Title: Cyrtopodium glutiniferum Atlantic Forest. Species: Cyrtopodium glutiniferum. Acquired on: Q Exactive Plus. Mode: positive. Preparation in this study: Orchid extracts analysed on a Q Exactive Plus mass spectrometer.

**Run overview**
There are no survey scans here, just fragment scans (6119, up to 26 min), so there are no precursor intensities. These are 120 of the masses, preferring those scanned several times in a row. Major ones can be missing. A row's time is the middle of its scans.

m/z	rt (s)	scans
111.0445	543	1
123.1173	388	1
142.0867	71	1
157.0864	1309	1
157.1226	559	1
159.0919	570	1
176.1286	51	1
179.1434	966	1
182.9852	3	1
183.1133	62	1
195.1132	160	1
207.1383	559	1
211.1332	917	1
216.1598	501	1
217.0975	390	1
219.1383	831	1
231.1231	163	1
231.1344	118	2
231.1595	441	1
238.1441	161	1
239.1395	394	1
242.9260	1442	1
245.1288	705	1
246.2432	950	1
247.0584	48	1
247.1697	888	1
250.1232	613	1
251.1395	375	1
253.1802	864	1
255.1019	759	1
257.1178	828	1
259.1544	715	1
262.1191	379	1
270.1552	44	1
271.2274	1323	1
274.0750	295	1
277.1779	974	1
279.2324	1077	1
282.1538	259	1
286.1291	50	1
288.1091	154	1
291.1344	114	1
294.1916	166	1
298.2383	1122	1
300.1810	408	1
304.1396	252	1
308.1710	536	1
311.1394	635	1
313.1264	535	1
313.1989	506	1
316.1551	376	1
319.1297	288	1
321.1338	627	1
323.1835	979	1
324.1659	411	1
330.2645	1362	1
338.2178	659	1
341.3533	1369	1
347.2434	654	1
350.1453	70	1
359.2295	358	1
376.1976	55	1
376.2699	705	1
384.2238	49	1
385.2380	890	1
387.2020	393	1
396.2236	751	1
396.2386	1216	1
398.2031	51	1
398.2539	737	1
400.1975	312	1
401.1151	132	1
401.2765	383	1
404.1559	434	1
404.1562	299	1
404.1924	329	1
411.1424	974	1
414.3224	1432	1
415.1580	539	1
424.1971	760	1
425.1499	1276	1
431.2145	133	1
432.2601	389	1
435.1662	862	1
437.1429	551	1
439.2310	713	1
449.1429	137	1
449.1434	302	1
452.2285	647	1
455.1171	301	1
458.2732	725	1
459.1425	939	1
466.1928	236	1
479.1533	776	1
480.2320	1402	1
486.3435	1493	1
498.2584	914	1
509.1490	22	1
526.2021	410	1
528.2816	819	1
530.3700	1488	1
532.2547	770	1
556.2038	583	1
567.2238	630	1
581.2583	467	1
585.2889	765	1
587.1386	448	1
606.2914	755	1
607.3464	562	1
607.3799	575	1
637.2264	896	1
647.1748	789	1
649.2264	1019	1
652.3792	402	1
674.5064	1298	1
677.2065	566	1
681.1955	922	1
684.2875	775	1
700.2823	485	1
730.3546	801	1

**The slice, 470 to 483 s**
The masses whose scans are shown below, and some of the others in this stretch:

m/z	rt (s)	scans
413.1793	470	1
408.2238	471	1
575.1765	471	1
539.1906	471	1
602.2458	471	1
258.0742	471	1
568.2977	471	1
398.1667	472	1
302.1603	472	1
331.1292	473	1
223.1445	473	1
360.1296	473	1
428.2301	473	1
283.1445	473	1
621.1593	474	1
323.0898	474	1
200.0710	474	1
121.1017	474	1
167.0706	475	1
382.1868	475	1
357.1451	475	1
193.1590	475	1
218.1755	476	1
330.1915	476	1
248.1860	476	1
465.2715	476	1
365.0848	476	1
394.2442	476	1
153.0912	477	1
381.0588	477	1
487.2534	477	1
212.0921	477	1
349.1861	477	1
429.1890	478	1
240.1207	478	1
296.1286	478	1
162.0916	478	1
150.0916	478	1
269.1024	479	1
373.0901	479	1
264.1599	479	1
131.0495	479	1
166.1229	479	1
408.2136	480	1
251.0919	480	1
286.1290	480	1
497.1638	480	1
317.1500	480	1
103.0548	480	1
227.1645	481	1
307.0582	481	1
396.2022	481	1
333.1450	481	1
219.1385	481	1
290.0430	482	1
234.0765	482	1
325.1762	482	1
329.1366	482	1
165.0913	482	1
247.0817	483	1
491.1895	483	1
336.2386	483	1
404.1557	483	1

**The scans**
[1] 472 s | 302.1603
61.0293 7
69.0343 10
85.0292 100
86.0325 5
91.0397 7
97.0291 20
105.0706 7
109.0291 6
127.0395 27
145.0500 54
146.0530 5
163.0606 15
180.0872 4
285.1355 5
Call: [M+NH4]+, C14H20O6, OCC1OC(OCCc2ccccc2)C(O)C(O)C1O, Phenylethyl 2-Glucoside [level 2] Stereochemistry is not determined. Compound class: Organic oxygen compounds / Organooxygen compounds.
Peak formulas, by exact mass: m/z 61.0293 C2H5O2+; m/z 69.0343 C4H5O+; m/z 85.0292 C4H5O2+; m/z 91.0397 C3H7O3+; m/z 97.0291 C5H5O2+; m/z 105.0706 C8H9+; m/z 109.0291 C6H5O2+; m/z 127.0395 C6H7O3+; m/z 145.0500 C6H9O4+; m/z 163.0606 C6H11O5+; m/z 180.0872 C6H14NO5+; m/z 285.1355 C14H21O6+ (loss of NH3)

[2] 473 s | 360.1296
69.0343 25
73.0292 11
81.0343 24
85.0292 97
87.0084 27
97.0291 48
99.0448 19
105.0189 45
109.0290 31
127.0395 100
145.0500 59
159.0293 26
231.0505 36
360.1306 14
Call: [M+NH4]+ of C15H18O9; probably O=C(O)CC(=O)OCC1OC(Oc2ccccc2)C(O)C(O)C1O or a near isomer. (p = 0.71).
Peak formulas, by exact mass: m/z 69.0343 C4H5O+; m/z 73.0292 C3H5O2+; m/z 81.0343 C5H5O+; m/z 85.0292 C4H5O2+; m/z 87.0084 C3H3O3+; m/z 97.0291 C5H5O2+; m/z 99.0448 C5H7O2+; m/z 105.0189 C3H5O4+; m/z 109.0290 C6H5O2+; m/z 127.0395 C6H7O3+; m/z 145.0500 C6H9O4+; m/z 159.0293 C6H7O5+; m/z 231.0505 C9H11O7+; m/z 360.1306 C15H22NO9+ (precursor)

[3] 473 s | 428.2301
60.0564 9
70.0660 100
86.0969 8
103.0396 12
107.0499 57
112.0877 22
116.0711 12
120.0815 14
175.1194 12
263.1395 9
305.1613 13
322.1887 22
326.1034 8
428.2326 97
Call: Ion C22H30N5O4+, likely [M+H]+ of C22H29N5O4; structure open. (p = 0.94). Likely class: Carboxylic acids and derivatives.
Peak formulas, by exact mass: m/z 70.0660 C4H8N+; m/z 86.0969 C5H12N+; m/z 103.0396 C4H7O3+; m/z 107.0499 C7H7O+; m/z 112.0877 C5H10N3+; m/z 116.0711 C5H10NO2+; m/z 120.0815 C8H10N+; m/z 175.1194 C6H15N4O2+; m/z 322.1887 C15H24N5O3+; m/z 428.2326 C22H30N5O4+ (precursor)

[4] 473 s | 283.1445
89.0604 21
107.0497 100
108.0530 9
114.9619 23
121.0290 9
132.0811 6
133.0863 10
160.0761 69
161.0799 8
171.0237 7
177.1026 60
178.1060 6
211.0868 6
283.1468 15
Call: Ion C17H19N2O2+, likely [M+H]+ of C17H18N2O2; structure open. (p = 0.98).
Peak formulas, by exact mass: m/z 107.0497 C7H7O+; m/z 121.0290 C7H5O2+; m/z 132.0811 C9H10N+; m/z 160.0761 C10H10NO+; m/z 177.1026 C10H13N2O+; m/z 211.0868 C13H11N2O+ (loss of C4H8O); m/z 283.1468 C17H19N2O2+ (precursor)
Chance of each structure for C17H18N2O2 [M+H]+: Oc1ccc(CNCCc2c[nH]c3ccc(O)cc23)cc1 (in silico) 14%; other 86%

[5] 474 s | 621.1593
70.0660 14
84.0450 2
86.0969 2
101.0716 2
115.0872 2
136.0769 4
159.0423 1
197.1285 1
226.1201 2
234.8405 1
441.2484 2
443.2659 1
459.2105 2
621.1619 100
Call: Fragments with one fitting formula: 136.0769 C8H10NO+, 115.0872 C5H11N2O+, 101.0716 C4H9N2O+, 86.0969 C5H12N+, 84.0450 C4H6NO+, 70.0660 C4H8N+. Commonly read as 136.0769 (tyrosine immonium), 70.0660 (proline immonium), though other structures fit.

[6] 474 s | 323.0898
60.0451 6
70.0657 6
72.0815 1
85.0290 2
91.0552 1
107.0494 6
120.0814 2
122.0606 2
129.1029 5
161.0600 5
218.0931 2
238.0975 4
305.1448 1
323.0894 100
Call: Comes out with scan 1, and together they fit one molecule, C14H20O6, as [M+NH4]+ there and [M+K]+ here. From this scan alone: Fragments with one fitting formula: 129.1029 C6H13N2O+, 122.0606 C7H8NO+, 120.0814 C8H10N+, 107.0494 C7H7O+, 91.0552 C7H7+, 85.0290 C4H5O2+, 72.0815 C4H10N+, 70.0657 C4H8N+, 60.0451 C2H6NO+. Commonly read as 120.0814 (phenylalanine immonium), 91.0552 (benzyl or tropylium), 70.0657 (proline immonium), though other structures fit.

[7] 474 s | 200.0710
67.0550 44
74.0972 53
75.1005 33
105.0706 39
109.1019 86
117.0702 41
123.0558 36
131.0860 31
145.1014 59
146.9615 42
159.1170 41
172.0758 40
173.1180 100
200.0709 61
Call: Composition C12H10NO2+; not identified further. This scan alone may not settle the call. Much of the strong signal is not assigned to this ion.

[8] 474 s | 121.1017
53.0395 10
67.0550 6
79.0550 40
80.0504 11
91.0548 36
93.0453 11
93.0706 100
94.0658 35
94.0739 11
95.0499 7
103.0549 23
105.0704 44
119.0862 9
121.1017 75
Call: Composition C9H13+; not identified further. (p = 0.96).
Peak formulas, by exact mass: m/z 53.0395 C4H5+ (loss of C5H8); m/z 67.0550 C5H7+ (loss of C4H6); m/z 79.0550 C6H7+ (loss of C3H6); m/z 91.0548 C7H7+ (loss of C2H6); m/z 93.0706 C7H9+ (loss of C2H4); m/z 105.0704 C8H9+ (loss of CH4); m/z 121.1017 C9H13+ (precursor)

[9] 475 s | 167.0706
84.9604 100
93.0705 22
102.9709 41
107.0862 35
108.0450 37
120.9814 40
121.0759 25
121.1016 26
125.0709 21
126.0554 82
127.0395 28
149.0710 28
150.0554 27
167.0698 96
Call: Ion formula probably C9H11O3+. Much of the strong signal is not assigned to this ion.

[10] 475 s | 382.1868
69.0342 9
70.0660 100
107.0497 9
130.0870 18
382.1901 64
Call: Ion C19H28NO7+, likely [M+H]+ of C19H27NO7; structure open. (p = 0.84).
Peak formulas, by exact mass: m/z 69.0342 C4H5O+; m/z 70.0660 C4H8N+; m/z 107.0497 C7H7O+; m/z 130.0870 C6H12NO2+; m/z 382.1901 C19H28NO7+ (precursor)
Chance of each structure for C19H27NO7 [M+H]+: O=C(CC1CCCN1)OCC1OC(OCc2ccccc2)C(O)C(O)C1O (in silico) 14%; other 86%

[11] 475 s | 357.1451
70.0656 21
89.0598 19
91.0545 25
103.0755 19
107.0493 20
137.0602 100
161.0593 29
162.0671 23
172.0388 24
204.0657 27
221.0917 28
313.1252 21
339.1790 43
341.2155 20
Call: Tentatively COc1cc(CNC(Cc2c[nH]c3ccc(O)cc23)C(=O)O)ccc1O (C19H20N2O5, [M+H]+). (p = 0.64).
Peak formulas, by exact mass: m/z 70.0656 C4H8N+; m/z 91.0545 C7H7+; m/z 103.0755 C5H11O2+; m/z 107.0493 C7H7O+; m/z 137.0602 C8H9O2+
Chance of each structure for C19H20N2O5 [M+H]+: COc1cc(CNC(Cc2c[nH]c3ccc(O)cc23)C(=O)O)ccc1O 64%; other 36%

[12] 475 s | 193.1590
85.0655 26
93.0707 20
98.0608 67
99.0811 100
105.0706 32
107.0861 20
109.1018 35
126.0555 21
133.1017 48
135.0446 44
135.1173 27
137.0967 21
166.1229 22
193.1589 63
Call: Mass differences fit C4H8 to 137.0967. Fragments with one fitting formula: 137.0967 C9H13O+, 135.1173 C10H15+, 133.1017 C10H13+, 109.1018 C8H13+, 107.0861 C8H11+, 105.0706 C8H9+, 99.0811 C6H11O+, 93.0707 C7H9+, 85.0655 C5H9O+.

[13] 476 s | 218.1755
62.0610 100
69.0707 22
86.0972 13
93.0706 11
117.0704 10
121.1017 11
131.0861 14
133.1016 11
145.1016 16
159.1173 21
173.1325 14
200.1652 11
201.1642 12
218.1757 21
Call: Ion C11H24NO3+, likely [M+H]+ of C11H23NO3; structure open. (p = 0.95).
Peak formulas, by exact mass: m/z 62.0610 C2H8NO+; m/z 69.0707 C5H9+; m/z 86.0972 C5H12N+; m/z 93.0706 C7H9+; m/z 117.0704 C9H9+; m/z 121.1017 C9H13+; m/z 133.1016 C10H13+; m/z 200.1652 C11H22NO2+ (loss of H2O); m/z 218.1757 C11H24NO3+ (precursor)

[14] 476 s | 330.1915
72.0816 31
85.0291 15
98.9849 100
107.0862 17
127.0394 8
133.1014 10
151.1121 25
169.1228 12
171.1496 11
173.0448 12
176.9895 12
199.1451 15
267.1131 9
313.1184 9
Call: Ion formula probably C16H28NO6+. This ion alone may not settle the call. Much of the strong signal is not assigned to this ion.

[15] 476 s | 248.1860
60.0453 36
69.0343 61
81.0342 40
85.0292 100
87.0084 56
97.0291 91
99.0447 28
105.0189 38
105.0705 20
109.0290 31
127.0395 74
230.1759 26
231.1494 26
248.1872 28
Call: Mass differences fit H2O to 230.1759. Fragments with one fitting formula: 105.0189 C3H5O4+.

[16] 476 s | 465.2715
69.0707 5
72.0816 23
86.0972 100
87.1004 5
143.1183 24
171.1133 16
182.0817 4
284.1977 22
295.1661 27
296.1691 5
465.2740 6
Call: Ion C23H37N4O6+, likely [M+H]+ of C23H36N4O6; structure open. (p = 0.99). Likely class: Polypeptides.
Peak formulas, by exact mass: m/z 69.0707 C5H9+; m/z 72.0816 C4H10N+; m/z 86.0972 C5H12N+; m/z 143.1183 C7H15N2O+; m/z 171.1133 C8H15N2O2+; m/z 182.0817 C9H12NO3+; m/z 284.1977 C14H26N3O3+; m/z 295.1661 C15H23N2O4+; m/z 465.2740 C23H37N4O6+ (precursor)

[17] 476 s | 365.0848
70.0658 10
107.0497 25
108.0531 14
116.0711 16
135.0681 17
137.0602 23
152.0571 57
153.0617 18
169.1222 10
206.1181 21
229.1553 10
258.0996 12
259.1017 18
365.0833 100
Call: Appears at about the same time as scan 2, and the two masses fit one molecule, C15H18O9, as [M+NH4]+ there and [M+Na]+ here. Without that clue: Formula candidates: C13H21N2O6S2+ 0.12. Fragments with one fitting formula: 116.0711 C5H10NO2+, 107.0497 C7H7O+, 70.0658 C4H8N+. Commonly read as 70.0658 (proline immonium), though other structures fit.

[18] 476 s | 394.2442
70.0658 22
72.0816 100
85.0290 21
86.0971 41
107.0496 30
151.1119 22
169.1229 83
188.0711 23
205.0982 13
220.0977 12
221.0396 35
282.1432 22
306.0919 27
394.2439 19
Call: Composition C18H36NO8+; not identified further. This scan alone may not settle the call. (p = 0.95).
Peak formulas, by exact mass: m/z 85.0290 C4H5O2+; m/z 107.0496 C7H7O+; m/z 151.1119 C10H15O+; m/z 169.1229 C10H17O2+; m/z 188.0711 C11H10NO2+; m/z 394.2439 C18H36NO8+ (precursor)

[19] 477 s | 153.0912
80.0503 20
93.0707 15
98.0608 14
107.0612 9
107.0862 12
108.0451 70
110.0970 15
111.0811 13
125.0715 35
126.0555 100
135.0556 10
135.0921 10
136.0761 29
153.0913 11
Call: Ion C9H13O2+, likely [M+H]+ of C9H12O2; structure open. Much of the strong signal is not assigned to this ion.

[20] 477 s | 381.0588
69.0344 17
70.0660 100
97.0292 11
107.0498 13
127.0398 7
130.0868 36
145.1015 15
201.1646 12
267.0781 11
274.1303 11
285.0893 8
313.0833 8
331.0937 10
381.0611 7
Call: Elutes with scan 2, and the two masses fit one molecule, C15H18O9, as [M+NH4]+ there and [M+K]+ here. From this scan alone: Formula candidates: C16H17N2O5S2+ 0.09. Fragments with one fitting formula: 130.0868 C6H12NO2+, 127.0398 C6H7O3+, 107.0498 C7H7O+, 97.0292 C5H5O2+, 70.0660 C4H8N+, 69.0344 C4H5O+. Commonly read as 70.0660 (proline immonium), though other structures fit.

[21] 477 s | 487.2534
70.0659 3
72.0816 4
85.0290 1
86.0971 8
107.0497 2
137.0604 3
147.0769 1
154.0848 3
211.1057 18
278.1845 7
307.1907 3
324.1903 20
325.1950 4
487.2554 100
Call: Elutes with scan 16, and together they fit one molecule, C23H36N4O6, as [M+H]+ there and [M+Na]+ here. That would make the ion C23H36N4NaO6+.
Peak formulas, by exact mass: m/z 70.0659 C4H8N+; m/z 72.0816 C4H10N+; m/z 85.0290 C4H5O2+; m/z 86.0971 C5H12N+; m/z 107.0497 C7H7O+; m/z 137.0604 C8H9O2+; m/z 147.0769 C5H11N2O3+; m/z 154.0848 C6H13NNaO2+; m/z 278.1845 C13H25N3NaO2+; m/z 307.1907 C17H24N4Na+; m/z 324.1903 C14H27N3NaO4+; m/z 487.2554 C23H36N4NaO6+ (precursor)

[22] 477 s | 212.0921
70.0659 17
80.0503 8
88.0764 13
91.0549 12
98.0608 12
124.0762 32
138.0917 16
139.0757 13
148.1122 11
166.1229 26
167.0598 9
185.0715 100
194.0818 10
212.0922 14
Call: Ion formula probably C10H14NO4+.

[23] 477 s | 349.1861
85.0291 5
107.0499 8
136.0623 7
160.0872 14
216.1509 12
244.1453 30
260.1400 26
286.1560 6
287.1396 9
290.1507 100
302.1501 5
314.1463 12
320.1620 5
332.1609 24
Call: Formula candidates: C15H26N4NaO4+ 0.13. Mass differences fit NH3 to 332.1609. Fragments with one fitting formula: 136.0623 C5H6N5+, 107.0499 C7H7O+, 85.0291 C4H5O2+.

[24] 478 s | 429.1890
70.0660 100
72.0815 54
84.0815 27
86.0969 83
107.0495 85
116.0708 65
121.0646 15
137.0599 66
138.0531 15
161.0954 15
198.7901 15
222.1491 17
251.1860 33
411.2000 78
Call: Fragments with one fitting formula: 116.0708 C5H10NO2+, 107.0495 C7H7O+, 86.0969 C5H12N+, 84.0815 C5H10N+, 72.0815 C4H10N+, 70.0660 C4H8N+. Commonly read as 86.0969 (leucine or isoleucine immonium), 84.0815 (lysine or pipecolate immonium), 70.0660 (proline immonium), though other structures fit.

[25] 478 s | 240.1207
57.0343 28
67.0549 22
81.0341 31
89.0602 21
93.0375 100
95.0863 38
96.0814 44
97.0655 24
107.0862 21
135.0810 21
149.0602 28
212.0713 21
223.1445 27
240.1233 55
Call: Fragments with one fitting formula: 97.0655 C6H9O+, 96.0814 C6H10N+, 95.0863 C7H11+, 89.0602 C4H9O2+, 67.0549 C5H7+, 57.0343 C3H5O+. Commonly read as 89.0602 (polyethylene glycol unit), though other structures fit.

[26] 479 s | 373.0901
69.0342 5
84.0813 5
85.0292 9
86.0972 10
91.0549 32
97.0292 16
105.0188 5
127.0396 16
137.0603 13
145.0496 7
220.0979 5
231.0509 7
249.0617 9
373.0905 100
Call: Fragments with one fitting formula: 127.0396 C6H7O3+, 105.0188 C3H5O4+, 97.0292 C5H5O2+, 91.0549 C7H7+, 86.0972 C5H12N+, 85.0292 C4H5O2+, 84.0813 C5H10N+, 69.0342 C4H5O+. Commonly read as 91.0549 (benzyl or tropylium), 86.0972 (leucine or isoleucine immonium), though other structures fit.

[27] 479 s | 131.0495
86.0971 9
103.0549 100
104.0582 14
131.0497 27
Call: Composition C9H7O+; not identified further. This scan alone may not settle the call. (p = 0.94).
Peak formulas, by exact mass: m/z 103.0549 C8H7+ (loss of CO); m/z 131.0497 C9H7O+ (precursor)

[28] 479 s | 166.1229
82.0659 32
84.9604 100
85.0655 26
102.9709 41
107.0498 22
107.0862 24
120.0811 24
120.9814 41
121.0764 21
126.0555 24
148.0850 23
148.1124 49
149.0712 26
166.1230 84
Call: Composition C10H16NO+; not identified further. (p = 0.96).
Peak formulas, by exact mass: m/z 82.0659 C5H8N+ (loss of C5H8O); m/z 85.0655 C5H9O+ (loss of C5H7N); m/z 107.0498 C7H7O+ (loss of C3H9N); m/z 107.0862 C8H11+ (loss of C2H5NO); m/z 120.0811 C8H10N+ (loss of C2H6O); m/z 148.1124 C10H14N+ (loss of H2O); m/z 166.1230 C10H16NO+ (precursor)

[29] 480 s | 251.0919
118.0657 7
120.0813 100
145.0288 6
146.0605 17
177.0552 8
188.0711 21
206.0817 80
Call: Fragments with one fitting formula: 146.0605 C9H8NO+, 120.0813 C8H10N+, 118.0657 C8H8N+. Commonly read as 120.0813 (phenylalanine immonium), though other structures fit.

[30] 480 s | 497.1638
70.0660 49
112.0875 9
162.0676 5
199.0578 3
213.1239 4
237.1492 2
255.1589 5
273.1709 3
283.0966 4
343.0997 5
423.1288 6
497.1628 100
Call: Fragments with one fitting formula: 112.0875 C5H10N3+, 70.0660 C4H8N+. Commonly read as 70.0660 (proline immonium), though other structures fit.

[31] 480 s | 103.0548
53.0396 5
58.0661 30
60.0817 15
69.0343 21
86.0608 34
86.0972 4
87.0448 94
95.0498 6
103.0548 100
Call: Composition C8H7+; not identified further. Possibly formed in the source. Much of the strong signal is not assigned to this ion.

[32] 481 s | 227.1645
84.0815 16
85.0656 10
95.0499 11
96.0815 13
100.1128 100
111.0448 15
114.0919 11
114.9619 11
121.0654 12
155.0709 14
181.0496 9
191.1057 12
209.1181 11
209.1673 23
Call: Fragments with one fitting formula: 155.0709 C8H11O3+, 111.0448 C6H7O2+, 95.0499 C6H7O+, 85.0656 C5H9O+.

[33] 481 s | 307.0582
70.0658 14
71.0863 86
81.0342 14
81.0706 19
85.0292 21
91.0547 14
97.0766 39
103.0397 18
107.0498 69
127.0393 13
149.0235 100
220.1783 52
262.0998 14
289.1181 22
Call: Fragments with one fitting formula: 127.0393 C6H7O3+, 107.0498 C7H7O+, 103.0397 C4H7O3+, 97.0766 C5H9N2+, 91.0547 C7H7+, 85.0292 C4H5O2+, 81.0706 C6H9+, 81.0342 C5H5O+, 71.0863 C5H11+, 70.0658 C4H8N+.

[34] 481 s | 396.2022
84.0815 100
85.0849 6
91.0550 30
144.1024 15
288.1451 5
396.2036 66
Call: Ion formula probably C20H30NO7+. (p = 0.72).
Peak formulas, by exact mass: m/z 84.0815 C5H10N+; m/z 91.0550 C7H7+; m/z 144.1024 C7H14NO2+; m/z 288.1451 C13H22NO6+; m/z 396.2036 C20H30NO7+ (precursor)

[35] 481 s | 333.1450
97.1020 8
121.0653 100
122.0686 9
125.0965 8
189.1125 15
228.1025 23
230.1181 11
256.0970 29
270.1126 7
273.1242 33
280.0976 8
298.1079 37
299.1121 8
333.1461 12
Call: Ion formula probably C17H21N2O5+. (p = 0.79).
Peak formulas, by exact mass: m/z 97.1020 C7H13+; m/z 121.0653 C8H9O+; m/z 125.0965 C8H13O+; m/z 189.1125 C9H17O4+; m/z 228.1025 C14H14NO2+; m/z 230.1181 C14H16NO2+; m/z 273.1242 C15H17N2O3+ (loss of C2H4O2); m/z 280.0976 C17H14NO3+ (loss of 2 H2O + NH3); m/z 333.1461 C17H21N2O5+ (precursor)

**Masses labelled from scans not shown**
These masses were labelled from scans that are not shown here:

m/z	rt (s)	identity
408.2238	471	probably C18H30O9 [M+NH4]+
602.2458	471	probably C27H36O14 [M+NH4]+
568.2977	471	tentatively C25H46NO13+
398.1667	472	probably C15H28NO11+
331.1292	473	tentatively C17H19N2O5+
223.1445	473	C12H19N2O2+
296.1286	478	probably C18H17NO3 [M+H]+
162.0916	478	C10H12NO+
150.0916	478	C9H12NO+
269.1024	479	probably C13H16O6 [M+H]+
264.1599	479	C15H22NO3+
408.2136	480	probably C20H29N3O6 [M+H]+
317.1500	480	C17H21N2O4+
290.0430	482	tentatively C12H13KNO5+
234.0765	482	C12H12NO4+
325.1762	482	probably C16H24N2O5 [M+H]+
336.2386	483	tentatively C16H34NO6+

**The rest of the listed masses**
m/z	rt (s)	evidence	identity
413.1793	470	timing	probably [M+Na]+ of the molecule that gives 408.2238 (C18H30O9)
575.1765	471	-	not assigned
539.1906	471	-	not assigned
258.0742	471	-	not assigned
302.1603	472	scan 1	putatively Phenylethyl 2-Glucoside or an isomer, C14H20O6 [M+NH4]+
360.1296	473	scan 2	likely O=C(O)CC(=O)OCC1OC(Oc2ccccc2)C(O)C(O)C1O or an isomer, C15H18O9 [M+NH4]+
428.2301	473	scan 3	probably C22H29N5O4 [M+H]+
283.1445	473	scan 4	probably C17H18N2O2 [M+H]+
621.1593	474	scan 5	not assigned
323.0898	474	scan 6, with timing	probably [M+K]+ of the molecule that gives 302.1603 (putatively Phenylethyl 2-Glucoside or an isomer)
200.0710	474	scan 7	probably C12H10NO2+ (the spectrum may be mixed)
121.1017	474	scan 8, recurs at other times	C9H13+ (perhaps background, or a peak's tail)
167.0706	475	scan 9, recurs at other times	tentatively C9H11O3+ (the spectrum may be mixed) (perhaps background, or a peak's tail)
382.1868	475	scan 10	probably C19H27NO7 [M+H]+
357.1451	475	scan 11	tentatively COc1cc(CNC(Cc2c[nH]c3ccc(O)cc23)C(=O)O)ccc1O, C19H20N2O5 [M+H]+
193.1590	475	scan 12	not assigned
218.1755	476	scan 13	probably C11H23NO3 [M+H]+
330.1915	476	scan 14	tentatively C16H28NO6+ (the spectrum may be mixed)
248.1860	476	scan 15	not assigned
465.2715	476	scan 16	probably C23H36N4O6 [M+H]+
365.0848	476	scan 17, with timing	probably [M+Na]+ of the molecule that gives 360.1296 (likely O=C(O)CC(=O)OCC1OC(Oc2ccccc2)C(O)C(O)C1O or an isomer)
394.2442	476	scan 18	probably C18H36NO8+
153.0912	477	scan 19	probably C9H12O2 [M+H]+ (the spectrum may be mixed)
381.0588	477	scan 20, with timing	probably [M+K]+ of the molecule that gives 360.1296 (likely O=C(O)CC(=O)OCC1OC(Oc2ccccc2)C(O)C(O)C1O or an isomer)
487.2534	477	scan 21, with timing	probably [M+Na]+ of the molecule that gives 465.2715 (C23H36N4O6)
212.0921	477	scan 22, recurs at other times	tentatively C10H14NO4+ (perhaps background, or a peak's tail)
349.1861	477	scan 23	not assigned
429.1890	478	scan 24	not assigned
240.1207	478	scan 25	not assigned
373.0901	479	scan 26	not assigned
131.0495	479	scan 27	probably C9H7O+
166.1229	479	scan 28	C10H16NO+
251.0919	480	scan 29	not assigned
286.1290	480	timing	probably [M+NH4]+ of the molecule that gives 269.1024 (C13H16O6)
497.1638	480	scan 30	not assigned
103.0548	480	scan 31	probably C8H7+ (the spectrum may be mixed)
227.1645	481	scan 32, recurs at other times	not assigned (perhaps background, or a peak's tail)
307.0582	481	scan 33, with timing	probably [M+K]+ of the molecule that gives 269.1024 (C13H16O6)
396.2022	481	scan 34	tentatively C20H30NO7+
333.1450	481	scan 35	tentatively C17H21N2O5+
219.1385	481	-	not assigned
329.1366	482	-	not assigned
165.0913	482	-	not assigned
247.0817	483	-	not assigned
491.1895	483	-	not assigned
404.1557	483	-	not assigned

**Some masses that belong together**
- At 471 s, 2 masses probably come from one molecule, C18H30O9: 408.2238 [M+NH4]+ and 413.1793 [M+Na]+.
- At 472 s, 2 masses probably come from one molecule, putatively Phenylethyl 2-Glucoside or an isomer (C14H20O6): 302.1603 [M+NH4]+ and 323.0898 [M+K]+.
- At 473 s, 3 masses probably come from one molecule, likely O=C(O)CC(=O)OCC1OC(Oc2ccccc2)C(O)C(O)C1O or an isomer (C15H18O9): 360.1296 [M+NH4]+, 365.0848 [M+Na]+ and 381.0588 [M+K]+.
- At 476 s, 2 masses probably come from one molecule, C23H36N4O6: 465.2715 [M+H]+ and 487.2534 [M+Na]+.
- At 479 s, 3 masses probably come from one molecule, C13H16O6: 269.1024 [M+H]+, 286.1290 [M+NH4]+ and 307.0582 [M+K]+.